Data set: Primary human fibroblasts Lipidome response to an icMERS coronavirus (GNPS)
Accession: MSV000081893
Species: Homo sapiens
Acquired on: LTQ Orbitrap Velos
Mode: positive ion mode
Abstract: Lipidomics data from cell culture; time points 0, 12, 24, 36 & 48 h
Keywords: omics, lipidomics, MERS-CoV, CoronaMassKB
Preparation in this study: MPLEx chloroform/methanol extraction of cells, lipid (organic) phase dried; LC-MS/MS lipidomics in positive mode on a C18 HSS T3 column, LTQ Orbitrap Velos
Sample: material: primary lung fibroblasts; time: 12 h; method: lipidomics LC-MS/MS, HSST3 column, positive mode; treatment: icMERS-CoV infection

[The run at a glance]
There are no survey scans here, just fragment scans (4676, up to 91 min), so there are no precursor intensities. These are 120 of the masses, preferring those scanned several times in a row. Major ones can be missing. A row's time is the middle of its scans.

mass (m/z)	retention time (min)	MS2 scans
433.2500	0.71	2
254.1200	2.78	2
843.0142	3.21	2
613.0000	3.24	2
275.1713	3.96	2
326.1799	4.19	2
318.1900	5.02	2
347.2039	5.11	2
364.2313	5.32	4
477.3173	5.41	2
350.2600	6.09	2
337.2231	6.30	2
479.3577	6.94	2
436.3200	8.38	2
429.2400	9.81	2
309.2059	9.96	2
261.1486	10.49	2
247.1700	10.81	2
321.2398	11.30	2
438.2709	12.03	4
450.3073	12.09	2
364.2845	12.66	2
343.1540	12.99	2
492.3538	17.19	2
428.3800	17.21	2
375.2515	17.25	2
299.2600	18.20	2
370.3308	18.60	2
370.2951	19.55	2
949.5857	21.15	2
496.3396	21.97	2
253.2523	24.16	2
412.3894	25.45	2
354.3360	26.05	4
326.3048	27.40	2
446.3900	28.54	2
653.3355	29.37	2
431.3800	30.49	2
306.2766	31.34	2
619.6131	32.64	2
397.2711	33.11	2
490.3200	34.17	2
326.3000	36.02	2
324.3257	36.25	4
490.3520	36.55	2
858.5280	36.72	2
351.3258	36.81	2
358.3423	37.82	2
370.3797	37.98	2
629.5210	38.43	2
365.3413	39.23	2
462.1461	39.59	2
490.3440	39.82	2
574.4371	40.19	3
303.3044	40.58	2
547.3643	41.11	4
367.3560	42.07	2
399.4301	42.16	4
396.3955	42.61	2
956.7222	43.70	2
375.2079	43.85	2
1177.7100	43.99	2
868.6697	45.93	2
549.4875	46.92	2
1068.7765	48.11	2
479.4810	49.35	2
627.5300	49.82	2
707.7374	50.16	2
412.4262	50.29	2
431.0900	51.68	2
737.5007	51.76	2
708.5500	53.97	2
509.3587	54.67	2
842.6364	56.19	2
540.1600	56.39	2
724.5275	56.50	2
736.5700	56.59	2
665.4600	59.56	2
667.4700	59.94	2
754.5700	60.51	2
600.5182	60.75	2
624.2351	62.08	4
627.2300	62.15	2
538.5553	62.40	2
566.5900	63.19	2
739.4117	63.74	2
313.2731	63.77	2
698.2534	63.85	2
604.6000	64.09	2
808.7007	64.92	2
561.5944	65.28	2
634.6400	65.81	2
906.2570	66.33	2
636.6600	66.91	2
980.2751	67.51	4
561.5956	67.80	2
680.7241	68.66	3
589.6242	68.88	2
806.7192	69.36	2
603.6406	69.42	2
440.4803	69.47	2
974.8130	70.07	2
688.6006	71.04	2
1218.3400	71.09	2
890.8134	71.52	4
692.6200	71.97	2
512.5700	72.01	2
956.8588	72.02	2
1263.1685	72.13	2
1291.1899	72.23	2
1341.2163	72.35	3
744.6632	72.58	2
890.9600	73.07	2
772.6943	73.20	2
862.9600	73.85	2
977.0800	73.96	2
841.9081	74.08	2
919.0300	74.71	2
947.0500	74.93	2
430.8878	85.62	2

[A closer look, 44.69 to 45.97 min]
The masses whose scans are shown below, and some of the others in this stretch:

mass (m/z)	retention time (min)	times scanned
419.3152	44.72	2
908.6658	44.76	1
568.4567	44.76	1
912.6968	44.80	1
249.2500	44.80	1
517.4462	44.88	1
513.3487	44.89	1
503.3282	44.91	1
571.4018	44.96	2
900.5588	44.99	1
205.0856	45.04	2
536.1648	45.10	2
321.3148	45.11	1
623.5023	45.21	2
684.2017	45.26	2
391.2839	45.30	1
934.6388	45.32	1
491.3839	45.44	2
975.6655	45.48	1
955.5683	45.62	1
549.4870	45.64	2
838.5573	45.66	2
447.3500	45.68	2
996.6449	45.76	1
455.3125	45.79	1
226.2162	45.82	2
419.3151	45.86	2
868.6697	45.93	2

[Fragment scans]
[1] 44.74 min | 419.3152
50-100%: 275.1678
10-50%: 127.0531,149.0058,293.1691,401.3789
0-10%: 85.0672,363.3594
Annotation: Ion formula probably C26H43O4+. Much of the strong signal is not assigned to this ion.

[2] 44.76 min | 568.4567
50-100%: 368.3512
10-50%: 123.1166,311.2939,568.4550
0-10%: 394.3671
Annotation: C33H62NO6+; most likely C33H61NO6 as [M+H]+. No structure assigned. (p = 0.83).
Fragment ions:
568.4550 C33H62NO6+ precursor
394.3671 C25H48NO2+
368.3512 C23H46NO2+
311.2939 C20H39O2+
123.1166 C9H15+
Structure candidates for C33H61NO6 [M+H]+, most likely first:
CCCCCCCCCCCCCCCCCC(=O)OCCN1C(C)(C)CC(OC(=O)CCC(=O)O)CC1(C)C (in silico) 0.21
something else 0.79

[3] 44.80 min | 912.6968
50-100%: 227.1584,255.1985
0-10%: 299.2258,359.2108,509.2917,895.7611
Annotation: Composition C48H98NO14+; not identified further. This scan alone may not settle the call. (p = 0.90).
Fragment ions:
255.1985 C18H25N+•

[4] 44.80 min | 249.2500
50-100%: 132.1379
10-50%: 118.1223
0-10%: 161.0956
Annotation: No confident match or formula.

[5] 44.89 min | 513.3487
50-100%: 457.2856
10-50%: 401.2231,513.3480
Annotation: Ion formula probably C32H50O3P+. (p = 0.72).
Fragment ions:
513.3480 C32H50O3P+ precursor
457.2856 C28H42O3P+ (C4H8 lost)
401.2231 C24H34O3P+
Structure candidates for C32H49O3P [M+H]+, most likely first:
CC(C)COp1oc2c(C(C)(C)C)cc(C(C)(C)C)cc2c2cc(C(C)(C)C)cc(C(C)(C)C)c2o1 0.12
CCCCOp1oc2c(C(C)(C)C)cc(C(C)(C)C)cc2c2cc(C(C)(C)C)cc(C(C)(C)C)c2o1 (in silico) 0.08
CC(C)COp1oc2c(CC(C)C)cc(CC(C)C)cc2c2cc(CC(C)C)cc(CC(C)C)c2o1 0.04
something else 0.76

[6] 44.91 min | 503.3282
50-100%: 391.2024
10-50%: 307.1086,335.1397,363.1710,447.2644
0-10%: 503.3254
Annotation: [M+H]+ of C30H47O4P; a weak lead is bis(2,4-ditert-butylphenyl) ethyl phosphate, CCOP(=O)(Oc1ccc(C(C)(C)C)cc1C(C)(C)C)Oc1ccc(C(C)(C)C)cc1C(C)(C)C or something close to it. (p = 0.51).
Fragment ions:
503.3254 C30H48O4P+ precursor
447.2644 C26H40O4P+ (C4H8 lost)
391.2024 C22H32O4P+
363.1710 C20H28O4P+
335.1397 C18H24O4P+
307.1086 C16H20O4P+
Structure candidates for C30H47O4P [M+H]+, most likely first:
bis(2,4-ditert-butylphenyl) ethyl phosphate, CCOP(=O)(Oc1ccc(C(C)(C)C)cc1C(C)(C)C)Oc1ccc(C(C)(C)C)cc1C(C)(C)C 0.38
something else 0.62

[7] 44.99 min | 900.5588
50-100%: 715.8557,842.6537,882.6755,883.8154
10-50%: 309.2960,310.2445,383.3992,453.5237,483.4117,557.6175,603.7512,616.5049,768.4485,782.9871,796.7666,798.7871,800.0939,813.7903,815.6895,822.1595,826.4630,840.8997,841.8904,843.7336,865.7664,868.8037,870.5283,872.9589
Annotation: Ion formula probably C47H83NO13P+. Another ion of the same compound would help confirm this. Much of the strong signal is not assigned to this ion.

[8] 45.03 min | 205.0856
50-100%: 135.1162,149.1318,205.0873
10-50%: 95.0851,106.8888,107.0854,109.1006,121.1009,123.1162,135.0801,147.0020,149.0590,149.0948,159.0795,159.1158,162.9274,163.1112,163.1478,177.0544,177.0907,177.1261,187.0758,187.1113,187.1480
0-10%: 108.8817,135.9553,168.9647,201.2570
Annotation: Composition C12H13O3+; not identified further. This scan alone may not settle the call.

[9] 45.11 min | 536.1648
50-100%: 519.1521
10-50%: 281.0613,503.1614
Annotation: Reads as siloxane background ion. This scan alone may not settle the call. (p = 0.93)

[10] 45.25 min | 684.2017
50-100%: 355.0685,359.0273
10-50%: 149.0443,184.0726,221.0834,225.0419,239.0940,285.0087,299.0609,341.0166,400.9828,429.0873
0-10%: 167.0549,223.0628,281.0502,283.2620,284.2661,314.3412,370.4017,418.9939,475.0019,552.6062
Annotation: Reads as siloxane background ion. (p = 0.95)

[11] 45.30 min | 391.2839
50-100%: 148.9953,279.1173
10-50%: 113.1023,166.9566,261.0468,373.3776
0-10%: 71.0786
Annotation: Ion formula probably C24H39O4+. This scan alone may not settle the call. Much of the strong signal is not assigned to this ion.

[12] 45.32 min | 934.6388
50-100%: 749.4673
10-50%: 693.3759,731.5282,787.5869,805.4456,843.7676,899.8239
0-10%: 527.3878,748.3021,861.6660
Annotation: Ion formula probably C56H88NO10+. This scan alone may not settle the call.

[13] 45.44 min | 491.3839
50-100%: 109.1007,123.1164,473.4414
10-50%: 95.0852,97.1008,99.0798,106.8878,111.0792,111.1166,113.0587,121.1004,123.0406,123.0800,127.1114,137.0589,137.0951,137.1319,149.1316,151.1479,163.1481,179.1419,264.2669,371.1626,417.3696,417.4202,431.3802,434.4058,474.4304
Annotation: Small ions: 163.1481 C12H19+, 151.1479 C11H19+, 149.1316 C11H17+, 137.1319 C10H17+, 123.1164 C9H15+, 121.1004 C9H13+, 111.1166 C8H15+, 109.1007 C8H13+, 97.1008 C7H13+, 95.0852 C7H11+.

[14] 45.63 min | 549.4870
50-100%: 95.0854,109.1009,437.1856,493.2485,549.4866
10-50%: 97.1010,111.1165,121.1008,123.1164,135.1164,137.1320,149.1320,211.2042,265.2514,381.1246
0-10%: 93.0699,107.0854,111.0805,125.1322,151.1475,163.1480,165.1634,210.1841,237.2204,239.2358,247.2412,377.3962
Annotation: Ion formula probably C35H65O4+. (p = 0.51).
Fragment ions:
549.4866 C35H65O4+ precursor
265.2514 C18H33O+
247.2412 C18H31+
239.2358 C16H31O+
237.2204 C16H29O+
211.2042 C14H27O+
165.1634 C12H21+
163.1480 C12H19+
151.1475 C11H19+
149.1320 C11H17+
137.1320 C10H17+
135.1164 C10H15+
125.1322 C9H17+
123.1164 C9H15+
121.1008 C9H13+
111.1165 C8H15+
111.0805 C7H11O+
109.1009 C8H13+
107.0854 C8H11+
97.1010 C7H13+
95.0854 C7H11+
93.0699 C7H9+

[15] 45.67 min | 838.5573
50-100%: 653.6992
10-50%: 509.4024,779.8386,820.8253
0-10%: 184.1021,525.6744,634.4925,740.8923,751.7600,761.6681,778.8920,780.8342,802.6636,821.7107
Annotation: Composition C46H81NO10P+; not identified further. This scan alone may not settle the call. Much of the strong signal is not assigned to this ion.

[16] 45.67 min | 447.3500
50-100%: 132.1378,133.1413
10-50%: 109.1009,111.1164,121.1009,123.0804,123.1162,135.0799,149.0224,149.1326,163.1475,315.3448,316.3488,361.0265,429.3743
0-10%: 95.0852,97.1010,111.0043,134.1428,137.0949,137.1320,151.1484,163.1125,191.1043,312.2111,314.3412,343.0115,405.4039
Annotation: Small ions: 163.1475 C12H19+, 163.1125 C11H15O+, 151.1484 C11H19+, 149.1326 C11H17+, 137.1320 C10H17+, 132.1378 C7H18NO+, 123.1162 C9H15+, 121.1009 C9H13+, 111.1164 C8H15+, 109.1009 C8H13+, 97.1010 C7H13+, 95.0852 C7H11+.

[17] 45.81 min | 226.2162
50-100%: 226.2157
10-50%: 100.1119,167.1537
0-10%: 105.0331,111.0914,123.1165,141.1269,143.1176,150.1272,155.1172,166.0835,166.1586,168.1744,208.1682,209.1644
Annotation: Ion formula probably C14H28NO+. This scan alone may not settle the call. (p = 0.72).
Fragment ions:
226.2157 C14H28NO+ precursor
168.1744 C11H22N+ (C3H6O lost)
166.1586 C11H20N+ (C3H8O lost)
141.1269 C9H17O+ (C5H11N lost)
123.1165 C9H15+
100.1119 C6H14N+

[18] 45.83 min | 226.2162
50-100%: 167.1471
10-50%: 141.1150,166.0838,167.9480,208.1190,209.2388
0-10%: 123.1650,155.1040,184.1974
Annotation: Ion formula probably C14H28NO+. This scan alone may not settle the call. Much of the strong signal is not assigned to this ion.

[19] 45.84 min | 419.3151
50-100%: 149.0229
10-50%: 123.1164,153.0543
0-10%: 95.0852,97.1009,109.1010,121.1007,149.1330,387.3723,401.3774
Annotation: C26H43O4+; most likely C26H42O4 as [M+H]+. No structure assigned. This scan alone may not settle the call. (p = 0.79).
Fragment ions:
153.0543 C8H9O3+
149.1330 C11H17+
149.0229 C8H5O3+
123.1164 C9H15+
121.1007 C9H13+
109.1010 C8H13+
97.1009 C7H13+
95.0852 C7H11+

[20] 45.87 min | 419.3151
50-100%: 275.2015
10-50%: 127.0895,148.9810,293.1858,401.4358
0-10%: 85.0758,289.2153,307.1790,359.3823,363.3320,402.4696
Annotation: Ion formula probably C26H43O4+.

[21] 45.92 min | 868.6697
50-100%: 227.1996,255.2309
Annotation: C46H94NO13+; most likely C46H90O13 as [M+NH4]+. No structure assigned. (p = 0.93). Class: Glycerolipids.
Fragment ions:
255.2309 C16H31O2+
227.1996 C14H27O2+
Structure candidates for C46H90O13 [M+NH4]+, most likely first:
CCCCCCCCCCCCCC(=O)OCCOCCOCCOCCOCCOCCOCCOCCOCCOCCOC(=O)CCCCCCCCCCC (in silico) 0.22
something else 0.78

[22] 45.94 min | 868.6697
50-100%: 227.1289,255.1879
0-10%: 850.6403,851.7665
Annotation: Composition C46H94NO13+; not identified further. This scan alone may not settle the call. Much of the strong signal is not assigned to this ion.

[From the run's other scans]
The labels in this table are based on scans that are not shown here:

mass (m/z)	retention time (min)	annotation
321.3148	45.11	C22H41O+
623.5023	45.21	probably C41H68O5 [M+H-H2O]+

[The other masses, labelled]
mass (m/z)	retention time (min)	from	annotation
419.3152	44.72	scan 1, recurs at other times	tentatively C26H43O4+ (the spectrum may be mixed) (perhaps background, or a peak's tail)
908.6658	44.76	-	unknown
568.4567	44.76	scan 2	probably C33H61NO6 [M+H]+
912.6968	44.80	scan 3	probably C48H98NO14+
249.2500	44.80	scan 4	unknown
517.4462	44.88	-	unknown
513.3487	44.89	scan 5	tentatively C32H50O3P+
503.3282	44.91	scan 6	tentatively bis(2,4-ditert-butylphenyl) ethyl phosphate or an isomer, C30H47O4P [M+H]+, usually a lab contaminant
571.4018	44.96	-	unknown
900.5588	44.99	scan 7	tentatively C47H83NO13P+ (the spectrum may be mixed)
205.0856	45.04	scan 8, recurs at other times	probably C12H13O3+ (perhaps background, or a peak's tail)
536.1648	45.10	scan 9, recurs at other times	probably a siloxane background ion (perhaps background, or a peak's tail)
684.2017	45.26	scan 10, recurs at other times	probably a siloxane background ion (perhaps background, or a peak's tail)
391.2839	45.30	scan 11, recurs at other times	tentatively C24H39O4+ (the spectrum may be mixed) (perhaps background, or a peak's tail)
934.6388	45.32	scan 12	tentatively C56H88NO10+
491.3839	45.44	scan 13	unknown
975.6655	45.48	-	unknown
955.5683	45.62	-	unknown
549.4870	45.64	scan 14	tentatively C35H65O4+
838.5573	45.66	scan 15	probably C46H81NO10P+ (the spectrum may be mixed)
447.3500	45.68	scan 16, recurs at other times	unknown (perhaps background, or a peak's tail)
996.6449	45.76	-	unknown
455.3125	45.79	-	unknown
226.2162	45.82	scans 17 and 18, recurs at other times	tentatively C14H28NO+ (perhaps background, or a peak's tail)
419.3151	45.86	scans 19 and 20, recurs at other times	probably C26H42O4 [M+H]+ (perhaps background, or a peak's tail)
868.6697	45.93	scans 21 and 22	probably C46H90O13 [M+NH4]+